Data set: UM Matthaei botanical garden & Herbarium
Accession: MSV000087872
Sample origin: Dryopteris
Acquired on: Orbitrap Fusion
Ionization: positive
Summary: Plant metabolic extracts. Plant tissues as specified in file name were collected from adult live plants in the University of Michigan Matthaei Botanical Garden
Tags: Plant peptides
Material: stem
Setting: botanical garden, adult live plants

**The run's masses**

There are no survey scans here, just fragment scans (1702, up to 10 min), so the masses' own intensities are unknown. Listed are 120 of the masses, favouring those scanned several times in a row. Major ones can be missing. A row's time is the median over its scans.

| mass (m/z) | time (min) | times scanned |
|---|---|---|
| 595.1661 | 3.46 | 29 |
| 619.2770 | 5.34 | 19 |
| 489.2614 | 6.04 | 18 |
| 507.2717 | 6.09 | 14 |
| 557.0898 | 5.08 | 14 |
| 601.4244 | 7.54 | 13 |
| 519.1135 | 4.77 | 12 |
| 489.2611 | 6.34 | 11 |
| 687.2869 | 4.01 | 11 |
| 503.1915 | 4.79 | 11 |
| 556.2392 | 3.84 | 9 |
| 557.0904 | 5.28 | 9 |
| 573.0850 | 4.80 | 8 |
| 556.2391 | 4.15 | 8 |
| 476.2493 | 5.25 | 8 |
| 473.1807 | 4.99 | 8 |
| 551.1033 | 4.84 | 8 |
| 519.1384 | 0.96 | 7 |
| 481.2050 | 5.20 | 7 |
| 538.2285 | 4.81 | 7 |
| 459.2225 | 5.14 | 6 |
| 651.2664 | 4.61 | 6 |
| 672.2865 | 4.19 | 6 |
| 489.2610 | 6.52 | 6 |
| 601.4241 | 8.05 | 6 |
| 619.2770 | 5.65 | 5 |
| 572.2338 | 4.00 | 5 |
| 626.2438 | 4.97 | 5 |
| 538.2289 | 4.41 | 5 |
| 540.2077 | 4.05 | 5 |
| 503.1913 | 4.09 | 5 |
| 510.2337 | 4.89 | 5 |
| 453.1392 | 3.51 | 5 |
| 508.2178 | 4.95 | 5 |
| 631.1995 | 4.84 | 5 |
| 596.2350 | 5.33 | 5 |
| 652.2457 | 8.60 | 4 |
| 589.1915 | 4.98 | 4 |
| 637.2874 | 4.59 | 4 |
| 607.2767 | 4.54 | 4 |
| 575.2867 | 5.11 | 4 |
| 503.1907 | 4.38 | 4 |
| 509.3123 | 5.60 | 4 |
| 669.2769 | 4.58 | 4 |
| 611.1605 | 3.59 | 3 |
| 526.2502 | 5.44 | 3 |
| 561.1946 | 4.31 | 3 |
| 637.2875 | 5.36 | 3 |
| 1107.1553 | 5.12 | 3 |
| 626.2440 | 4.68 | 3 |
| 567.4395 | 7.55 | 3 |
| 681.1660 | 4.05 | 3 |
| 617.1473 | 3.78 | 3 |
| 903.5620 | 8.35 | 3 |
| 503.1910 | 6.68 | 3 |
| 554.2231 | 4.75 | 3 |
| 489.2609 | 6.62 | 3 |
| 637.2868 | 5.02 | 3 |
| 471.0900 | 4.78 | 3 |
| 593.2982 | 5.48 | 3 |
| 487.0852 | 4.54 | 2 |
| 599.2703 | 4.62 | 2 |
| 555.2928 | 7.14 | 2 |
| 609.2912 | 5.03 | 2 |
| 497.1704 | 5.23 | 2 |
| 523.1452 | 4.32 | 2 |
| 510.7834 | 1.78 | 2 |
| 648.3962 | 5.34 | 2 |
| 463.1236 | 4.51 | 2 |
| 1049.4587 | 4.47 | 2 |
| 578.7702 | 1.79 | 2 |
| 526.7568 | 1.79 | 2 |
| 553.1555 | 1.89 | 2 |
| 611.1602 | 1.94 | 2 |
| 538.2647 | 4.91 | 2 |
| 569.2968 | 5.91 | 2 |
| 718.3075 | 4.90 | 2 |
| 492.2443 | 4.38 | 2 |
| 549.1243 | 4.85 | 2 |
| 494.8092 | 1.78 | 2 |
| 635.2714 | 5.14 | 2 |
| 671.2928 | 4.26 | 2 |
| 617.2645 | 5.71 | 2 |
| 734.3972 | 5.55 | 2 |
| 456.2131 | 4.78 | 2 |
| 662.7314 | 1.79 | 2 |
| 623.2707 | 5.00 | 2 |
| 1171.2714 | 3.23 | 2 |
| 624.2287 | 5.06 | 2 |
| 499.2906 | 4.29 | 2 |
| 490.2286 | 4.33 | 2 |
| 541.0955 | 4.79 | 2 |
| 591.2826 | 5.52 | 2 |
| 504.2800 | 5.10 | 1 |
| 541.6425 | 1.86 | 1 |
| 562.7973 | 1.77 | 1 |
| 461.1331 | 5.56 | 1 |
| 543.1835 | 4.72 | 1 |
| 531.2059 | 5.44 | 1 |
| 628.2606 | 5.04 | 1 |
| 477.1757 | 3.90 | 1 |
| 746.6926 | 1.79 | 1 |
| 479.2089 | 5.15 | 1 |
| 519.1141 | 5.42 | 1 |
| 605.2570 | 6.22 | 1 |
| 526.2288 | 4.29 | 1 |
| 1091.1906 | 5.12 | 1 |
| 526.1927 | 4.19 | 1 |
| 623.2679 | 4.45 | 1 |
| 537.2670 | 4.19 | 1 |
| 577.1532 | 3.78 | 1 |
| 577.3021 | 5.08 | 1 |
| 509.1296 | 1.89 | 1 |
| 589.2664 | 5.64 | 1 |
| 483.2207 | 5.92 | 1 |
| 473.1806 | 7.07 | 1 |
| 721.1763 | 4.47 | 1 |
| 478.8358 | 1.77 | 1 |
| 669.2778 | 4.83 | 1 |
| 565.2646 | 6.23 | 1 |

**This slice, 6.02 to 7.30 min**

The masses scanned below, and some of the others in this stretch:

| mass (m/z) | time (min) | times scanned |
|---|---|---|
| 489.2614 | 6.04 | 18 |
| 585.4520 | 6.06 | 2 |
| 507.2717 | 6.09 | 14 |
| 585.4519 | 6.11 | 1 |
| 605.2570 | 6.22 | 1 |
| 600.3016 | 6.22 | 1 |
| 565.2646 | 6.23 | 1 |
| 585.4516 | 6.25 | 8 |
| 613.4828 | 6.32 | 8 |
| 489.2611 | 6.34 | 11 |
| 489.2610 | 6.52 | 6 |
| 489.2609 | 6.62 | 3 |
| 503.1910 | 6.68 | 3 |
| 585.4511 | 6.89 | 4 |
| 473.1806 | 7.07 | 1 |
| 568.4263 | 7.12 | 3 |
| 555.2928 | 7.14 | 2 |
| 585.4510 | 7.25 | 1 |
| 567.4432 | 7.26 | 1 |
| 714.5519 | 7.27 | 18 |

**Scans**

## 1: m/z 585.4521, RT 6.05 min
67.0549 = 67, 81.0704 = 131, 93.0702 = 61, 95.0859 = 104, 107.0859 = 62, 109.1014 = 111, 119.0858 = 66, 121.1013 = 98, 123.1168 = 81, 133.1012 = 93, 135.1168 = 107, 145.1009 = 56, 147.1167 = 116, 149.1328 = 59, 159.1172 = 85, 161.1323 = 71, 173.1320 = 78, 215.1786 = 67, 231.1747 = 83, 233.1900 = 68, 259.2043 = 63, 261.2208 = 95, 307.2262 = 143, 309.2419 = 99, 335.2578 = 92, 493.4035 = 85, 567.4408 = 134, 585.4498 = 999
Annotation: The ion is C37H61O5+.
Peaks: 67.0549 C5H7+; 81.0704 C6H9+; 93.0702 C7H9+; 95.0859 C7H11+; 107.0859 C8H11+; 109.1014 C8H13+; 119.0858 C9H11+; 121.1013 C9H13+; 123.1168 C9H15+; 133.1012 C10H13+; 135.1168 C10H15+; 145.1009 C11H13+; 147.1167 C11H15+; 149.1328 C11H17+; 159.1172 C12H15+; 161.1323 C12H17+; 173.1320 C13H17+; 215.1786 C16H23+; 231.1747 C16H23O+; 233.1900 C16H25O+; 261.2208 C18H29O+; 307.2262 C19H31O3+; 309.2419 C19H33O3+; 335.2578 C21H35O3+; 493.4035 C34H53O2+ loss of C3H8O3; 567.4408 C37H59O4+ loss of H2O; 585.4498 C37H61O5+ precursor

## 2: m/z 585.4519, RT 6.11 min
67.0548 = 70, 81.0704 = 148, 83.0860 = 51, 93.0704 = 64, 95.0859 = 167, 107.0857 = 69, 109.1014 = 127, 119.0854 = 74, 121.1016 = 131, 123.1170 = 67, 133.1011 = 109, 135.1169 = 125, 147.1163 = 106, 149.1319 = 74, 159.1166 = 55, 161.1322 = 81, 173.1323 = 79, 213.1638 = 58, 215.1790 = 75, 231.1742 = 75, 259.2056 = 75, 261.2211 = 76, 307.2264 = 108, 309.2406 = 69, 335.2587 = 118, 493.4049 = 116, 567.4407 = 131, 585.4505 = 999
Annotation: The ion is C37H61O5+.
Peaks: 67.0548 C5H7+; 81.0704 C6H9+; 83.0860 C6H11+; 93.0704 C7H9+; 95.0859 C7H11+; 107.0857 C8H11+; 109.1014 C8H13+; 119.0854 C9H11+; 121.1016 C9H13+; 123.1170 C9H15+; 133.1011 C10H13+; 135.1169 C10H15+; 147.1163 C11H15+; 149.1319 C11H17+; 159.1166 C12H15+; 161.1322 C12H17+; 173.1323 C13H17+; 213.1638 C16H21+; 215.1790 C16H23+; 231.1742 C16H23O+; 259.2056 C18H27O+; 261.2211 C18H29O+; 307.2264 C19H31O3+; 335.2587 C21H35O3+; 493.4049 C34H53O2+ loss of C3H8O3; 567.4407 C37H59O4+ loss of H2O; 585.4505 C37H61O5+ precursor

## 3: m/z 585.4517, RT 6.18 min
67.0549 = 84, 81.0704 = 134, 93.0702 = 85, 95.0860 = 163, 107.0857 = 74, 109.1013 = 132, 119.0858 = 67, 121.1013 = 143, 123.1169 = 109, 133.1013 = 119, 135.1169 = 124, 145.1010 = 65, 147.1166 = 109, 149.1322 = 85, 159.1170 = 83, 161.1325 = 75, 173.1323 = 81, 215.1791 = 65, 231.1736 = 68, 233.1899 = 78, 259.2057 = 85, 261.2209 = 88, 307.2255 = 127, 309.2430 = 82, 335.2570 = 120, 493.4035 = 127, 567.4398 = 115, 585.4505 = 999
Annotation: The ion is C37H61O5+.
Peaks: 67.0549 C5H7+; 81.0704 C6H9+; 93.0702 C7H9+; 95.0860 C7H11+; 107.0857 C8H11+; 109.1013 C8H13+; 119.0858 C9H11+; 121.1013 C9H13+; 123.1169 C9H15+; 133.1013 C10H13+; 135.1169 C10H15+; 145.1010 C11H13+; 147.1166 C11H15+; 149.1322 C11H17+; 159.1170 C12H15+; 161.1325 C12H17+; 173.1323 C13H17+; 215.1791 C16H23+; 231.1736 C16H23O+; 233.1899 C16H25O+; 259.2057 C18H27O+; 261.2209 C18H29O+; 307.2255 C19H31O3+; 309.2430 C19H33O3+; 335.2570 C21H35O3+; 493.4035 C34H53O2+ loss of C3H8O3; 567.4398 C37H59O4+ loss of H2O; 585.4505 C37H61O5+ precursor

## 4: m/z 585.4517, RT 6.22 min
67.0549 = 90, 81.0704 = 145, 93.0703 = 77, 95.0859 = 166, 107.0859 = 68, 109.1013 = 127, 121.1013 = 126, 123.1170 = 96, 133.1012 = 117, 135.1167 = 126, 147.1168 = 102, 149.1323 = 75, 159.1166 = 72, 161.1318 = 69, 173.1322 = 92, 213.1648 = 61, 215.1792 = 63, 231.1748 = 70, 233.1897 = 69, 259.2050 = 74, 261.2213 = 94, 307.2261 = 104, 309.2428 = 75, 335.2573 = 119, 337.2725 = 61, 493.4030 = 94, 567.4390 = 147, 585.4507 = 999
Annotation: The ion is C37H61O5+.
Peaks: 67.0549 C5H7+; 81.0704 C6H9+; 93.0703 C7H9+; 95.0859 C7H11+; 107.0859 C8H11+; 109.1013 C8H13+; 121.1013 C9H13+; 123.1170 C9H15+; 133.1012 C10H13+; 135.1167 C10H15+; 147.1168 C11H15+; 149.1323 C11H17+; 159.1166 C12H15+; 161.1318 C12H17+; 173.1322 C13H17+; 213.1648 C16H21+; 215.1792 C16H23+; 231.1748 C16H23O+; 233.1897 C16H25O+; 259.2050 C18H27O+; 261.2213 C18H29O+; 307.2261 C19H31O3+; 309.2428 C19H33O3+; 335.2573 C21H35O3+; 337.2725 C21H37O3+; 493.4030 C34H53O2+ loss of C3H8O3; 567.4390 C37H59O4+ loss of H2O; 585.4507 C37H61O5+ precursor

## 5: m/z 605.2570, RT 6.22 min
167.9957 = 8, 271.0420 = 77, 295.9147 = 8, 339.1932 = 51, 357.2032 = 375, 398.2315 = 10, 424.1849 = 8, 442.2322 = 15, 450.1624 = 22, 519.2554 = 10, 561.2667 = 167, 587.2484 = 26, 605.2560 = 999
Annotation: Likely formula C29H42O12 ([M+Na]+, ion C29H42NaO12+).
Peaks: 271.0420 C9H12NaO8+; 339.1932 C20H28NaO3+; 357.2032 C20H30NaO4+; 561.2667 C28H42NaO10+ loss of CO2; 587.2484 C29H40NaO11+ loss of H2O; 605.2560 C29H42NaO12+ precursor

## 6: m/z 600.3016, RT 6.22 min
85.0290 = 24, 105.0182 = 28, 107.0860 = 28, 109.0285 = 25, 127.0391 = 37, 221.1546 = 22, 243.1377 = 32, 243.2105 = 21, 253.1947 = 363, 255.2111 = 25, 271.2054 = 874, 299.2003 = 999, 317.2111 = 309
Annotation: Elutes with scan 5, and the two masses fit one molecule, C29H42O12, as [M+Na]+ there and [M+NH4]+ here. So this ion is probably C29H46NO12+.
Peaks: 253.1947 C19H25+; 271.2054 C19H27O+; 299.2003 C20H27O2+; 317.2111 C20H29O3+

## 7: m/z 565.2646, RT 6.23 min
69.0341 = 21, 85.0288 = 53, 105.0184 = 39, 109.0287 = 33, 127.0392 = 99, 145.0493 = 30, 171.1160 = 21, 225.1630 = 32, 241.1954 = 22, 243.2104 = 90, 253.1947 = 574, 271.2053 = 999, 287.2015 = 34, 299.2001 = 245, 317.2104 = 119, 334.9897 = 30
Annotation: Ion formula probably C29H41O11+.
Peaks: 85.0288 C4H5O2+; 127.0392 C6H7O3+; 243.2104 C18H27+; 253.1947 C19H25+; 271.2053 C19H27O+; 299.2001 C20H27O2+; 317.2104 C20H29O3+

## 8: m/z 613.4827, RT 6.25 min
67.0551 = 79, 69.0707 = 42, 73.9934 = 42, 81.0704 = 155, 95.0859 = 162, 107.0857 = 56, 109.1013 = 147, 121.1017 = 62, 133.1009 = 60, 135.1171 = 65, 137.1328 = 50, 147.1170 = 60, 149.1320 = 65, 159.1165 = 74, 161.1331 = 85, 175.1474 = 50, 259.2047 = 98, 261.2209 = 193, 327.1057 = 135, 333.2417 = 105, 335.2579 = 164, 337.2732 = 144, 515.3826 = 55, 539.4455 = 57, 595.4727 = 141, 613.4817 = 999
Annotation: Likely formula C39H64O5 ([M+H]+, ion C39H65O5+). Class: Glycerolipids.
Peaks: 67.0551 C5H7+; 69.0707 C5H9+; 81.0704 C6H9+; 95.0859 C7H11+; 107.0857 C8H11+; 109.1013 C8H13+; 121.1017 C9H13+; 133.1009 C10H13+; 135.1171 C10H15+; 137.1328 C10H17+; 147.1170 C11H15+; 149.1320 C11H17+; 159.1165 C12H15+; 161.1331 C12H17+; 175.1474 C13H19+; 259.2047 C18H27O+; 261.2209 C18H29O+; 333.2417 C21H33O3+; 335.2579 C21H35O3+; 337.2732 C21H37O3+; 539.4455 C36H59O3+ loss of C3H6O2; 595.4727 C39H63O4+ loss of H2O; 613.4817 C39H65O5+ precursor

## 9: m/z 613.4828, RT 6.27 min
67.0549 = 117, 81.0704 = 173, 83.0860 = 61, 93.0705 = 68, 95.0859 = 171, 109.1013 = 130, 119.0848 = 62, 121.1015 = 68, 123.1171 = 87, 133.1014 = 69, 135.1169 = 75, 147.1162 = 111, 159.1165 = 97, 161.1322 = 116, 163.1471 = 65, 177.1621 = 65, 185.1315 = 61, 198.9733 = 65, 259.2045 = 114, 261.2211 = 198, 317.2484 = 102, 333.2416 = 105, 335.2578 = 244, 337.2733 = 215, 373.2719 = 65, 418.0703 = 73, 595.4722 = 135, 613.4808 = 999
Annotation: Likely formula C39H64O5 ([M+H]+, ion C39H65O5+). Class: Glycerolipids.
Peaks: 67.0549 C5H7+; 81.0704 C6H9+; 83.0860 C6H11+; 93.0705 C7H9+; 95.0859 C7H11+; 109.1013 C8H13+; 119.0848 C9H11+; 121.1015 C9H13+; 123.1171 C9H15+; 133.1014 C10H13+; 135.1169 C10H15+; 147.1162 C11H15+; 159.1165 C12H15+; 161.1322 C12H17+; 259.2045 C18H27O+; 261.2211 C18H29O+; 317.2484 C21H33O2+; 333.2416 C21H33O3+; 335.2578 C21H35O3+; 337.2733 C21H37O3+; 595.4722 C39H63O4+ loss of H2O; 613.4808 C39H65O5+ precursor

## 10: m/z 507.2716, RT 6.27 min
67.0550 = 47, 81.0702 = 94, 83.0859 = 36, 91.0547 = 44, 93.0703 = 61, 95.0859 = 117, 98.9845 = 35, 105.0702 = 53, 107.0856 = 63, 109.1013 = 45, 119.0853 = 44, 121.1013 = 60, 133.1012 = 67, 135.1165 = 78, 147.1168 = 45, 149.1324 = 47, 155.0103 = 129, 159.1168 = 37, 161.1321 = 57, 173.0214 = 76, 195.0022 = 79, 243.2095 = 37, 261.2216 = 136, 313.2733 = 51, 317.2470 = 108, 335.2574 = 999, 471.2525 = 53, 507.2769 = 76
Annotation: Probably LPG 18:3, C24H43O9P, as [M+H]+.
Peaks: 67.0550 C5H7+; 81.0702 C6H9+; 91.0547 C7H7+; 93.0703 C7H9+; 95.0859 C7H11+; 105.0702 C8H9+; 107.0856 C8H11+; 109.1013 C8H13+; 119.0853 C9H11+; 121.1013 C9H13+; 133.1012 C10H13+; 135.1165 C10H15+; 147.1168 C11H15+; 149.1324 C11H17+; 155.0103 C3H8O5P+; 161.1321 C12H17+; 173.0214 C3H10O6P+; 261.2216 C18H29O+; 313.2733 C19H37O3+; 317.2470 C21H33O2+; 335.2574 C21H35O3+; 471.2525 C24H40O7P+ loss of 2 H2O; 507.2769 C24H44O9P+ precursor

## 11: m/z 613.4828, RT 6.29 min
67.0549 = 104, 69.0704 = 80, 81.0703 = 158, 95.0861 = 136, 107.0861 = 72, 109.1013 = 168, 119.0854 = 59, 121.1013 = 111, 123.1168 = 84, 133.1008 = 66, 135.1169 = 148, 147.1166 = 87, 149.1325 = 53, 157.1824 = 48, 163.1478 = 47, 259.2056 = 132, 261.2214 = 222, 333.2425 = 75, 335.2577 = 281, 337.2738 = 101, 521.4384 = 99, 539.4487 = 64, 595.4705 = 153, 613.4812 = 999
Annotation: Likely formula C39H64O5 ([M+H]+, ion C39H65O5+). Class: Glycerolipids.
Peaks: 67.0549 C5H7+; 69.0704 C5H9+; 81.0703 C6H9+; 95.0861 C7H11+; 107.0861 C8H11+; 109.1013 C8H13+; 119.0854 C9H11+; 121.1013 C9H13+; 123.1168 C9H15+; 133.1008 C10H13+; 135.1169 C10H15+; 147.1166 C11H15+; 149.1325 C11H17+; 163.1478 C12H19+; 259.2056 C18H27O+; 261.2214 C18H29O+; 333.2425 C21H33O3+; 335.2577 C21H35O3+; 337.2738 C21H37O3+; 521.4384 C36H57O2+ loss of C3H8O3; 539.4487 C36H59O3+ loss of C3H6O2; 595.4705 C39H63O4+ loss of H2O; 613.4812 C39H65O5+ precursor

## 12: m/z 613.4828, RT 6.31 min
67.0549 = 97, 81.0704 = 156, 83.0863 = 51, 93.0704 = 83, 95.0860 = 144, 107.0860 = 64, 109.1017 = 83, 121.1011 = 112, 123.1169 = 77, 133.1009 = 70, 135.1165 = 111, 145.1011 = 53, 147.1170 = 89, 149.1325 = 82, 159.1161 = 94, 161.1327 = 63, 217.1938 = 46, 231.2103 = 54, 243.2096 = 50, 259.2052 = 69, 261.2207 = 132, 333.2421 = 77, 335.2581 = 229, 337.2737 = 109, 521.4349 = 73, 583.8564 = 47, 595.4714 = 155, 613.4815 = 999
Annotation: Likely formula C39H64O5 ([M+H]+, ion C39H65O5+). Class: Glycerolipids.
Peaks: 67.0549 C5H7+; 81.0704 C6H9+; 83.0863 C6H11+; 93.0704 C7H9+; 95.0860 C7H11+; 107.0860 C8H11+; 109.1017 C8H13+; 121.1011 C9H13+; 123.1169 C9H15+; 133.1009 C10H13+; 135.1165 C10H15+; 145.1011 C11H13+; 147.1170 C11H15+; 149.1325 C11H17+; 159.1161 C12H15+; 161.1327 C12H17+; 231.2103 C17H27+; 259.2052 C18H27O+; 261.2207 C18H29O+; 333.2421 C21H33O3+; 335.2581 C21H35O3+; 337.2737 C21H37O3+; 521.4349 C36H57O2+ loss of C3H8O3; 595.4714 C39H63O4+ loss of H2O; 613.4815 C39H65O5+ precursor

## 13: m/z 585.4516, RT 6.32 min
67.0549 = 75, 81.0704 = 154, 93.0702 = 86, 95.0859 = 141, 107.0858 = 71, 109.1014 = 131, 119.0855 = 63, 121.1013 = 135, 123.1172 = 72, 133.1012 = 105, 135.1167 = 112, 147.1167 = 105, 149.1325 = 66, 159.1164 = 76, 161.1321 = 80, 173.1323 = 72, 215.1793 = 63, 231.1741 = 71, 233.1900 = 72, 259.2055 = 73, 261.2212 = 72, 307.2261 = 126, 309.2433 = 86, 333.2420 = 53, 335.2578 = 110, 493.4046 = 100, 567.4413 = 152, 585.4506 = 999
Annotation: The ion is C37H61O5+. Class: Glycerolipids.
Peaks: 67.0549 C5H7+; 81.0704 C6H9+; 93.0702 C7H9+; 95.0859 C7H11+; 107.0858 C8H11+; 109.1014 C8H13+; 119.0855 C9H11+; 121.1013 C9H13+; 123.1172 C9H15+; 133.1012 C10H13+; 135.1167 C10H15+; 147.1167 C11H15+; 149.1325 C11H17+; 159.1164 C12H15+; 161.1321 C12H17+; 173.1323 C13H17+; 215.1793 C16H23+; 231.1741 C16H23O+; 233.1900 C16H25O+; 259.2055 C18H27O+; 261.2212 C18H29O+; 307.2261 C19H31O3+; 309.2433 C19H33O3+; 333.2420 C21H33O3+; 335.2578 C21H35O3+; 493.4046 C34H53O2+ loss of C3H8O3; 567.4413 C37H59O4+ loss of H2O; 585.4506 C37H61O5+ precursor

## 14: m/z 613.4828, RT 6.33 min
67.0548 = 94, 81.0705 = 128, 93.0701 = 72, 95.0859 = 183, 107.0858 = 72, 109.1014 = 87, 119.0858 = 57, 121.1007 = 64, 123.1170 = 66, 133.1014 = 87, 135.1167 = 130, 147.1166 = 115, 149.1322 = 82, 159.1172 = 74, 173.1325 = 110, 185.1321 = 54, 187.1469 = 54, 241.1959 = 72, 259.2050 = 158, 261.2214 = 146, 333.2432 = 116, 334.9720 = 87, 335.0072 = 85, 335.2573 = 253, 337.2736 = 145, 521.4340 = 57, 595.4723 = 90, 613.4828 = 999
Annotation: Likely formula C39H64O5 ([M+H]+, ion C39H65O5+). Class: Glycerolipids.
Peaks: 67.0548 C5H7+; 81.0705 C6H9+; 93.0701 C7H9+; 95.0859 C7H11+; 107.0858 C8H11+; 109.1014 C8H13+; 119.0858 C9H11+; 121.1007 C9H13+; 123.1170 C9H15+; 133.1014 C10H13+; 135.1167 C10H15+; 147.1166 C11H15+; 149.1322 C11H17+; 159.1172 C12H15+; 173.1325 C13H17+; 185.1321 C14H17+; 241.1959 C18H25+; 259.2050 C18H27O+; 261.2214 C18H29O+; 333.2432 C21H33O3+; 335.2573 C21H35O3+; 337.2736 C21H37O3+; 521.4340 C36H57O2+ loss of C3H8O3; 595.4723 C39H63O4+ loss of H2O; 613.4828 C39H65O5+ precursor

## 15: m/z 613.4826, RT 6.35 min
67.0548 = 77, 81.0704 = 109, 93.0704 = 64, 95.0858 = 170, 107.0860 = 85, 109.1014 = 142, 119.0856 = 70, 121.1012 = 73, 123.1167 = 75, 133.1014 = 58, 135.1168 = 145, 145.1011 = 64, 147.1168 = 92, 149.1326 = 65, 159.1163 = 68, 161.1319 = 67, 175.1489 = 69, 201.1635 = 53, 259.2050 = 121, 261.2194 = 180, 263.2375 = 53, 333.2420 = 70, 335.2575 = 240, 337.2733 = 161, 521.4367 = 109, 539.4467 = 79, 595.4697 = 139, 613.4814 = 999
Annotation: Likely formula C39H64O5 ([M+H]+, ion C39H65O5+). Class: Glycerolipids.
Peaks: 67.0548 C5H7+; 81.0704 C6H9+; 93.0704 C7H9+; 95.0858 C7H11+; 107.0860 C8H11+; 109.1014 C8H13+; 119.0856 C9H11+; 121.1012 C9H13+; 123.1167 C9H15+; 133.1014 C10H13+; 135.1168 C10H15+; 145.1011 C11H13+; 147.1168 C11H15+; 149.1326 C11H17+; 159.1163 C12H15+; 161.1319 C12H17+; 175.1489 C13H19+; 201.1635 C15H21+; 259.2050 C18H27O+; 263.2375 C18H31O+; 333.2420 C21H33O3+; 335.2575 C21H35O3+; 337.2733 C21H37O3+; 521.4367 C36H57O2+ loss of C3H8O3; 539.4467 C36H59O3+ loss of C3H6O2; 595.4697 C39H63O4+ loss of H2O; 613.4814 C39H65O5+ precursor

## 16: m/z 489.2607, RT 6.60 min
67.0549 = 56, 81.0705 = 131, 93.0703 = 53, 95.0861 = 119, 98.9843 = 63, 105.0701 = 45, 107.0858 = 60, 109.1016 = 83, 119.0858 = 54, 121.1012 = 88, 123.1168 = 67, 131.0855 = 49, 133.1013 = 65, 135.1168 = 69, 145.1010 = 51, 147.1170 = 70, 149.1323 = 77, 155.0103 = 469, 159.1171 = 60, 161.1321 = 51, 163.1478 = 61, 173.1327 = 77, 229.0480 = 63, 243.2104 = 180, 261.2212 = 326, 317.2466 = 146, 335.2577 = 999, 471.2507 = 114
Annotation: Ion formula probably C24H42O8P+. Class: Glycerophospholipids.
Peaks: 67.0549 C5H7+; 81.0705 C6H9+; 93.0703 C7H9+; 95.0861 C7H11+; 98.9843 H4O4P+; 105.0701 C8H9+; 107.0858 C8H11+; 109.1016 C8H13+; 119.0858 C9H11+; 121.1012 C9H13+; 123.1168 C9H15+; 131.0855 C10H11+; 133.1013 C10H13+; 135.1168 C10H15+; 145.1010 C11H13+; 147.1170 C11H15+; 149.1323 C11H17+; 155.0103 C3H8O5P+; 159.1171 C12H15+; 161.1321 C12H17+; 163.1478 C12H19+; 173.1327 C13H17+; 229.0480 C6H14O7P+; 243.2104 C18H27+; 261.2212 C18H29O+; 317.2466 C21H33O2+; 335.2577 C21H35O3+; 471.2507 C24H40O7P+ loss of H2O

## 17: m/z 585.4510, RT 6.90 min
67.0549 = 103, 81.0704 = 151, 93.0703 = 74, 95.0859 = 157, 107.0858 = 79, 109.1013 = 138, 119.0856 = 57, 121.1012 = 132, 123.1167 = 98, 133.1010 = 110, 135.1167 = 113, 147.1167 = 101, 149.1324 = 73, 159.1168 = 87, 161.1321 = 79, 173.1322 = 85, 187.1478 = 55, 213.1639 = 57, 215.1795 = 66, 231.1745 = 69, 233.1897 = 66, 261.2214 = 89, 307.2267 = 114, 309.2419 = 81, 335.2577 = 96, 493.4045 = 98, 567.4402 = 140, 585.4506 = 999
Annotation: Ion formula probably C37H61O5+.
Peaks: 67.0549 C5H7+; 81.0704 C6H9+; 93.0703 C7H9+; 95.0859 C7H11+; 107.0858 C8H11+; 109.1013 C8H13+; 119.0856 C9H11+; 121.1012 C9H13+; 123.1167 C9H15+; 133.1010 C10H13+; 135.1167 C10H15+; 147.1167 C11H15+; 149.1324 C11H17+; 159.1168 C12H15+; 161.1321 C12H17+; 173.1322 C13H17+; 187.1478 C14H19+; 213.1639 C16H21+; 215.1795 C16H23+; 231.1745 C16H23O+; 233.1897 C16H25O+; 261.2214 C18H29O+; 307.2267 C19H31O3+; 309.2419 C19H33O3+; 335.2577 C21H35O3+; 493.4045 C34H53O2+ loss of C3H8O3; 567.4402 C37H59O4+ loss of H2O; 585.4506 C37H61O5+ precursor

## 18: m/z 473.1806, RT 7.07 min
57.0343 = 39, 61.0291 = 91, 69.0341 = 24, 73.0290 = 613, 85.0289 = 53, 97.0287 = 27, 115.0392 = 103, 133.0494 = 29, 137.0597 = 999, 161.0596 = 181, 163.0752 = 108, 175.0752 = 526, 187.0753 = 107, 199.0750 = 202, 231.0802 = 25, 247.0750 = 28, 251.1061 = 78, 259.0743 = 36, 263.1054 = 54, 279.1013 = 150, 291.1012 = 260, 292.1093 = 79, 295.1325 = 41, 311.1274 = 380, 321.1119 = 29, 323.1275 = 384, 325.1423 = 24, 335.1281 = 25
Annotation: The ion is C25H29O9+.
Peaks: 61.0291 C2H5O2+; 73.0290 C3H5O2+; 85.0289 C4H5O2+; 115.0392 C5H7O3+; 137.0597 C8H9O2+; 161.0596 C10H9O2+; 163.0752 C10H11O2+; 175.0752 C11H11O2+; 187.0753 C12H11O2+; 199.0750 C13H11O2+; 251.1061 C17H15O2+; 279.1013 C18H15O3+; 291.1012 C19H15O3+; 295.1325 C19H19O3+; 311.1274 C19H19O4+; 323.1275 C20H19O4+

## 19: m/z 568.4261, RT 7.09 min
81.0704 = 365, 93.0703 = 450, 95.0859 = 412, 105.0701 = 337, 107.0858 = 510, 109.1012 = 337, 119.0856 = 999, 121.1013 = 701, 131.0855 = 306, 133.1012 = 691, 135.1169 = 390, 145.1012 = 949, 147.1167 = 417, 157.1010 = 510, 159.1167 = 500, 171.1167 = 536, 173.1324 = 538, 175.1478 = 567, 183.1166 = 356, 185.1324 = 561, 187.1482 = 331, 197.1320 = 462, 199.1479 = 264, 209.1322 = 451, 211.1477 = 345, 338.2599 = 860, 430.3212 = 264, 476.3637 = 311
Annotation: Low-mass fragments fit 173.1324 C13H17+, 171.1167 C13H15+, 159.1167 C12H15+, 157.1010 C12H13+, 147.1167 C11H15+, 145.1012 C11H13+, 135.1169 C10H15+, 133.1012 C10H13+, 131.0855 C10H11+, 121.1013 C9H13+, 119.0856 C9H11+, 109.1012 C8H13+, 107.0858 C8H11+, 105.0701 C8H9+, 95.0859 C7H11+, 93.0703 C7H9+, 81.0704 C6H9+. Ranked ion formulas (unconfirmed): C38H54N3O+, score 0.16. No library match.

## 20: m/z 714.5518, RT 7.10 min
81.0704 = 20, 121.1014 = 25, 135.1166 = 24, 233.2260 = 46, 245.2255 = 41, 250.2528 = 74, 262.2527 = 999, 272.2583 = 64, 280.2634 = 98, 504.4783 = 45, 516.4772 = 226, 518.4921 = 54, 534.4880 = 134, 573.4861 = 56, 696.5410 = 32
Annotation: Tentatively the lipid HexCer 34:2;O3 (C40H75NO9, [M+H]+).
Peaks: 233.2260 C17H29+; 245.2255 C18H29+; 250.2528 C17H32N+; 262.2527 C18H32N+; 272.2583 C16H34NO2+; 280.2634 C18H34NO+; 504.4783 C33H62NO2+; 516.4772 C34H62NO2+; 518.4921 C34H64NO2+; 534.4880 C34H64NO3+; 573.4861 C37H65O4+

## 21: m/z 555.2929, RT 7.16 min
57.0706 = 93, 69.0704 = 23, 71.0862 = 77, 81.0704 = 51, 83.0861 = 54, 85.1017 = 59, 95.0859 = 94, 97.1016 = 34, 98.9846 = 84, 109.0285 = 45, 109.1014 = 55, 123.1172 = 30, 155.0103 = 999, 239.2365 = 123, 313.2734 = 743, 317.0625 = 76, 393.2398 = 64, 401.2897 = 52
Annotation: Tentatively the lipid LPI 16:0 (C25H49O12P, [M+H-H2O]+).
Peaks: 57.0706 C4H9+; 71.0862 C5H11+; 81.0704 C6H9+; 83.0861 C6H11+; 85.1017 C6H13+; 95.0859 C7H11+; 98.9846 H4O4P+; 109.0285 C6H5O2+; 109.1014 C8H13+; 155.0103 C3H8O5P+; 239.2365 C16H31O+; 313.2734 C19H37O3+; 317.0625 C9H18O10P+; 393.2398 C19H38O6P+; 401.2897 C22H41O6+

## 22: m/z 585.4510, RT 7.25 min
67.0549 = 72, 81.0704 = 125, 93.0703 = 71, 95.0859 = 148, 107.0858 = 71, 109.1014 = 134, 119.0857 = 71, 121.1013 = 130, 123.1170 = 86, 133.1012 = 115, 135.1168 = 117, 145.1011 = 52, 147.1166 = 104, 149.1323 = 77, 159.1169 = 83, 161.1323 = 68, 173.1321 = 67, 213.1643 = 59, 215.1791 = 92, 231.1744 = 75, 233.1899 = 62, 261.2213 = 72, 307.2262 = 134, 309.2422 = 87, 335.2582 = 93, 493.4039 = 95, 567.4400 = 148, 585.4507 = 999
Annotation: Ion formula probably C37H61O5+.
Peaks: 67.0549 C5H7+; 81.0704 C6H9+; 93.0703 C7H9+; 95.0859 C7H11+; 107.0858 C8H11+; 109.1014 C8H13+; 119.0857 C9H11+; 121.1013 C9H13+; 123.1170 C9H15+; 133.1012 C10H13+; 135.1168 C10H15+; 145.1011 C11H13+; 147.1166 C11H15+; 149.1323 C11H17+; 159.1169 C12H15+; 161.1323 C12H17+; 173.1321 C13H17+; 213.1643 C16H21+; 215.1791 C16H23+; 231.1744 C16H23O+; 233.1899 C16H25O+; 261.2213 C18H29O+; 307.2262 C19H31O3+; 309.2422 C19H33O3+; 335.2582 C21H35O3+; 493.4039 C34H53O2+ loss of C3H8O3; 567.4400 C37H59O4+ loss of H2O; 585.4507 C37H61O5+ precursor

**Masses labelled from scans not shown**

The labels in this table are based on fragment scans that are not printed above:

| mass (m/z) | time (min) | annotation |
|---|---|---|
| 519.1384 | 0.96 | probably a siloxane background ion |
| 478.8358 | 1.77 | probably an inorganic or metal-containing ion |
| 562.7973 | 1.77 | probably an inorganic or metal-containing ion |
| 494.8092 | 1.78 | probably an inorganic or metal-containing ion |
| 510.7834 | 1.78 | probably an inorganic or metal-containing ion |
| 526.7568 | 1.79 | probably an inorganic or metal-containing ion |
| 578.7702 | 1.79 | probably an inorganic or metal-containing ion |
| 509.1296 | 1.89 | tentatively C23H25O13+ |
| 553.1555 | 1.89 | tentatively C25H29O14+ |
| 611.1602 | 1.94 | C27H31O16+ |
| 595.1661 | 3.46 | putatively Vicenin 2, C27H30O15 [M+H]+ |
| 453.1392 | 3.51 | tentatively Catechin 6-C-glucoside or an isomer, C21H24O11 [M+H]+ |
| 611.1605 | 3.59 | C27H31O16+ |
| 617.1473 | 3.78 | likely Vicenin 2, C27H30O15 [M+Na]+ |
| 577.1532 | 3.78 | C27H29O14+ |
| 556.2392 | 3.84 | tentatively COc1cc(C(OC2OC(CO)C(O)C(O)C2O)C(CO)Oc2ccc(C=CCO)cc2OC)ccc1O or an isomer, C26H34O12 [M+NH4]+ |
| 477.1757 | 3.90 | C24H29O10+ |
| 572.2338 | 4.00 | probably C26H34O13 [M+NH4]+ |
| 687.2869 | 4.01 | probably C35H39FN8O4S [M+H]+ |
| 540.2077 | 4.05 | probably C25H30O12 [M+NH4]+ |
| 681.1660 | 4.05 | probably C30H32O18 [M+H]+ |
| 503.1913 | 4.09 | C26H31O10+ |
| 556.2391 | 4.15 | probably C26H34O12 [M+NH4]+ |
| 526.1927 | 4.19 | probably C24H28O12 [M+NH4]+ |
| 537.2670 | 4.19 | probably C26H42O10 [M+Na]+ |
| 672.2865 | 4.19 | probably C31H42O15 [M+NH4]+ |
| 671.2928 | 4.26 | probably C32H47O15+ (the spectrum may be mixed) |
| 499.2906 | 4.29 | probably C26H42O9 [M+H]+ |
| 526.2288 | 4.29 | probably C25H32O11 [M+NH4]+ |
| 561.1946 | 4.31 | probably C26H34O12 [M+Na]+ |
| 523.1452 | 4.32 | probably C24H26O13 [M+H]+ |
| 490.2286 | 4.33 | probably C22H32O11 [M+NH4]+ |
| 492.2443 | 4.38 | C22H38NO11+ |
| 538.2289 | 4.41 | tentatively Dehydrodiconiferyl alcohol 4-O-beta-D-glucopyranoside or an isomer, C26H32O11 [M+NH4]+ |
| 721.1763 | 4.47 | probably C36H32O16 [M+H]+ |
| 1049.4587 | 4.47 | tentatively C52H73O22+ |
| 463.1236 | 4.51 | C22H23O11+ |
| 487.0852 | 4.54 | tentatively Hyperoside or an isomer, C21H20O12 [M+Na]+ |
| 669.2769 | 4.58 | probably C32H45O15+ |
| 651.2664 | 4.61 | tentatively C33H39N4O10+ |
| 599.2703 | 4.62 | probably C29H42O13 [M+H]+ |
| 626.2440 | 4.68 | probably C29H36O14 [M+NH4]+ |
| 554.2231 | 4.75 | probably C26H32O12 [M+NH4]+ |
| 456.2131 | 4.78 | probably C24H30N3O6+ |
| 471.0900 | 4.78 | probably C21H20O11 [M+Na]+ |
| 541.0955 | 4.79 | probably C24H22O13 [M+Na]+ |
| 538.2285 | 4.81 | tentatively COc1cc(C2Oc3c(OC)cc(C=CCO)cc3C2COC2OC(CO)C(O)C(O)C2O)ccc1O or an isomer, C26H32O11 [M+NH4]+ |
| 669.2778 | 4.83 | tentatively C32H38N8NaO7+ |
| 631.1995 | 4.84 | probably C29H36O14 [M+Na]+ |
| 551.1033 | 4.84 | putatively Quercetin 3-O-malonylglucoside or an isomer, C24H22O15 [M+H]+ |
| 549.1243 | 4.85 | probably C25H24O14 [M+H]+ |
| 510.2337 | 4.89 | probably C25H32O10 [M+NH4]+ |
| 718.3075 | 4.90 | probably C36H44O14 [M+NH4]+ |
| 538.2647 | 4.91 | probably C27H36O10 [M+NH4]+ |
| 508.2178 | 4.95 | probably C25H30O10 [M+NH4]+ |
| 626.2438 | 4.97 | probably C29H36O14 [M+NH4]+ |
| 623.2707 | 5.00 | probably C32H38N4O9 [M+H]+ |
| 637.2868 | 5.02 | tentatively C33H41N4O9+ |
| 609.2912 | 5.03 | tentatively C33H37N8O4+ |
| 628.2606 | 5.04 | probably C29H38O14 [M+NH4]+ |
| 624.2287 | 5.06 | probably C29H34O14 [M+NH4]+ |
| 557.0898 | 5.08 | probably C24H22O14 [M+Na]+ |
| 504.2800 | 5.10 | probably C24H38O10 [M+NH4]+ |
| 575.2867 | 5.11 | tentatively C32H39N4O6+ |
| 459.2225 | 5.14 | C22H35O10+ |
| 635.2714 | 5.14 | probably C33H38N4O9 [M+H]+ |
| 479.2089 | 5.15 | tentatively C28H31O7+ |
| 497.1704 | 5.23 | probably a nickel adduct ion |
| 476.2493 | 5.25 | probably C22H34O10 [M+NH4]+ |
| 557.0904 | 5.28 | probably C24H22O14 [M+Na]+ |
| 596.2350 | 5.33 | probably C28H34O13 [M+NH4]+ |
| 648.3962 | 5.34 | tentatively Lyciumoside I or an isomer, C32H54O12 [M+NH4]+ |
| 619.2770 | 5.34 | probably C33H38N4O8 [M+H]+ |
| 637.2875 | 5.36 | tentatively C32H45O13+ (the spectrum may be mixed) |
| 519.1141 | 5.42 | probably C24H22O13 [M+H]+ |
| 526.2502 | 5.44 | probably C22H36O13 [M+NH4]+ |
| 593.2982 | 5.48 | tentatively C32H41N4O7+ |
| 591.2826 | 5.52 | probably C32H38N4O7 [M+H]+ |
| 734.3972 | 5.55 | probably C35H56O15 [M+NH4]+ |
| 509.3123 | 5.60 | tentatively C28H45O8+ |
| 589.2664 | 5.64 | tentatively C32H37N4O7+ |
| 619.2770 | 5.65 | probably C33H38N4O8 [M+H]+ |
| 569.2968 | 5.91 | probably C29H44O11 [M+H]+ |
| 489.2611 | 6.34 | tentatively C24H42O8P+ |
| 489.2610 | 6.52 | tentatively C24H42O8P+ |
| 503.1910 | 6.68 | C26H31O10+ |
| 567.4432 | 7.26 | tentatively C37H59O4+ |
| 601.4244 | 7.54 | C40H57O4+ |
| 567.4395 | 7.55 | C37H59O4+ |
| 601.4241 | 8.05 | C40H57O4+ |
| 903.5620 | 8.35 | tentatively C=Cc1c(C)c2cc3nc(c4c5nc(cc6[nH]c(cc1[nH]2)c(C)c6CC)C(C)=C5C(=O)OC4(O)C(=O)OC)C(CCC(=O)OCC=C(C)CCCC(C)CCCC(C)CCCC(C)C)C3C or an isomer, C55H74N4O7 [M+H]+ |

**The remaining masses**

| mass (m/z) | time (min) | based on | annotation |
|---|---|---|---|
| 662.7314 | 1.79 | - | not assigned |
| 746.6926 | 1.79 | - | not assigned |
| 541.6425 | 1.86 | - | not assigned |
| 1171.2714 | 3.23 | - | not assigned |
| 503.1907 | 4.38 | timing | probably [M+H-H2O]+ of the molecule that gives 538.2289 (C26H32O11) |
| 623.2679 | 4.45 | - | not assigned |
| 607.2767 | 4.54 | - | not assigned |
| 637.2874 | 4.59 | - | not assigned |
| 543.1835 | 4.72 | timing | probably [M+Na]+ of the molecule that gives 538.2285 (C26H32O11) |
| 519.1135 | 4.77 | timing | probably [M+H]+ of the molecule that gives 541.0955 (C24H22O13) |
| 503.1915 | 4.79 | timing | probably [M+H-H2O]+ of the molecule that gives 538.2285 (C26H32O11) |
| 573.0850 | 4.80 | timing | probably [M+Na]+ of the molecule that gives 551.1033 (putatively Quercetin 3-O-malonylglucoside or an isomer) |
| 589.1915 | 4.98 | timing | probably [M+H-H2O]+ of the molecule that gives 624.2287 (C29H34O14) |
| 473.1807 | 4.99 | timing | probably [M+H-H2O]+ of the molecule that gives 508.2178 (C25H30O10) |
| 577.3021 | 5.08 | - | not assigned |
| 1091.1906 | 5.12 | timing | probably [2M+Na]+ of the molecule that gives 557.0898 (C24H22O14) |
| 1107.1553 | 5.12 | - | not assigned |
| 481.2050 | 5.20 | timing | probably [M+Na]+ of the molecule that gives 476.2493 (C22H34O10) |
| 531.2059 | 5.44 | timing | probably [M+Na]+ of the molecule that gives 526.2502 (C22H36O13) |
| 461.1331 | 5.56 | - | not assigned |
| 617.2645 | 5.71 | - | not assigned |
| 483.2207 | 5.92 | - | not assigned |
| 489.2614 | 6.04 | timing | probably [M+H-H2O]+ of the molecule that gives 507.2717 (likely LPG 18:3) |
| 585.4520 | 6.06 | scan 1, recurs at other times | C37H61O5+ (perhaps background, or a peak's tail) |
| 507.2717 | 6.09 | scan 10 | likely LPG 18:3, C24H43O9P [M+H]+ |
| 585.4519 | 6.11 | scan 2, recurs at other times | C37H61O5+ (perhaps background, or a peak's tail) |
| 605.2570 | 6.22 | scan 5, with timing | probably [M+Na]+ of the molecule that gives 600.3016 (C29H42O12) |
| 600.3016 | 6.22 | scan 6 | probably C29H42O12 [M+NH4]+ |
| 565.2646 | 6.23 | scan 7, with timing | probably [M+H-H2O]+ of the molecule that gives 600.3016 (C29H42O12) |
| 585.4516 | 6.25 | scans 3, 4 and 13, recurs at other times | C37H61O5+ (perhaps background, or a peak's tail) |
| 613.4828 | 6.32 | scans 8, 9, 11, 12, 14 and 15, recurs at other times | probably C39H64O5 [M+H]+ (perhaps background, or a peak's tail) |
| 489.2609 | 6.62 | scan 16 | tentatively C24H42O8P+ |
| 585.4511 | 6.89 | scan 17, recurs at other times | tentatively C37H61O5+ (perhaps background, or a peak's tail) |
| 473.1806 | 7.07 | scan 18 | C25H29O9+ |
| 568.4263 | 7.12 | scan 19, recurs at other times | not assigned (perhaps background, or a peak's tail) |
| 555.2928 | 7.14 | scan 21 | tentatively LPI 16:0, C25H49O12P [M+H-H2O]+ |
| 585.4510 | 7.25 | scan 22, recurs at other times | tentatively C37H61O5+ (perhaps background, or a peak's tail) |
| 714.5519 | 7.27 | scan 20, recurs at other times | tentatively HexCer 34:2;O3, C40H75NO9 [M+H]+ (perhaps background, or a peak's tail) |
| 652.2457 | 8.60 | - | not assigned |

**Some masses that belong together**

- At 4.41 min, 2 masses probably come from one molecule, tentatively Dehydrodiconiferyl alcohol 4-O-beta-D-glucopyranoside or an isomer (C26H32O11): 538.2289 [M+NH4]+ and 503.1907 [M+H-H2O]+.
- At 4.79 min, 2 masses probably come from one molecule, C24H22O13: 541.0955 [M+Na]+ and 519.1135 [M+H]+.
- At 4.81 min, 3 masses probably come from one molecule, tentatively COc1cc(C2Oc3c(OC)cc(C=CCO)cc3C2COC2OC(CO)C(O)C(O)C2O)ccc1O or an isomer (C26H32O11): 538.2285 [M+NH4]+, 543.1835 [M+Na]+ and 503.1915 [M+H-H2O]+.
- At 4.84 min, 2 masses probably come from one molecule, putatively Quercetin 3-O-malonylglucoside or an isomer (C24H22O15): 551.1033 [M+H]+ and 573.0850 [M+Na]+.
- At 4.95 min, 2 masses probably come from one molecule, C25H30O10: 508.2178 [M+NH4]+ and 473.1807 [M+H-H2O]+.
- At 5.06 min, 2 masses probably come from one molecule, C29H34O14: 624.2287 [M+NH4]+ and 589.1915 [M+H-H2O]+.
- At 5.08 min, 2 masses probably come from one molecule, C24H22O14: 557.0898 [M+Na]+ and 1091.1906 [2M+Na]+.
- At 5.25 min, 2 masses probably come from one molecule, C22H34O10: 476.2493 [M+NH4]+ and 481.2050 [M+Na]+.
- At 5.44 min, 2 masses probably come from one molecule, C22H36O13: 526.2502 [M+NH4]+ and 531.2059 [M+Na]+.
- At 6.09 min, 2 masses probably come from one molecule, likely LPG 18:3 (C24H43O9P): 507.2717 [M+H]+ and 489.2614 [M+H-H2O]+.
- At 6.22 min, 3 masses probably come from one molecule, C29H42O12: 600.3016 [M+NH4]+, 605.2570 [M+Na]+ and 565.2646 [M+H-H2O]+.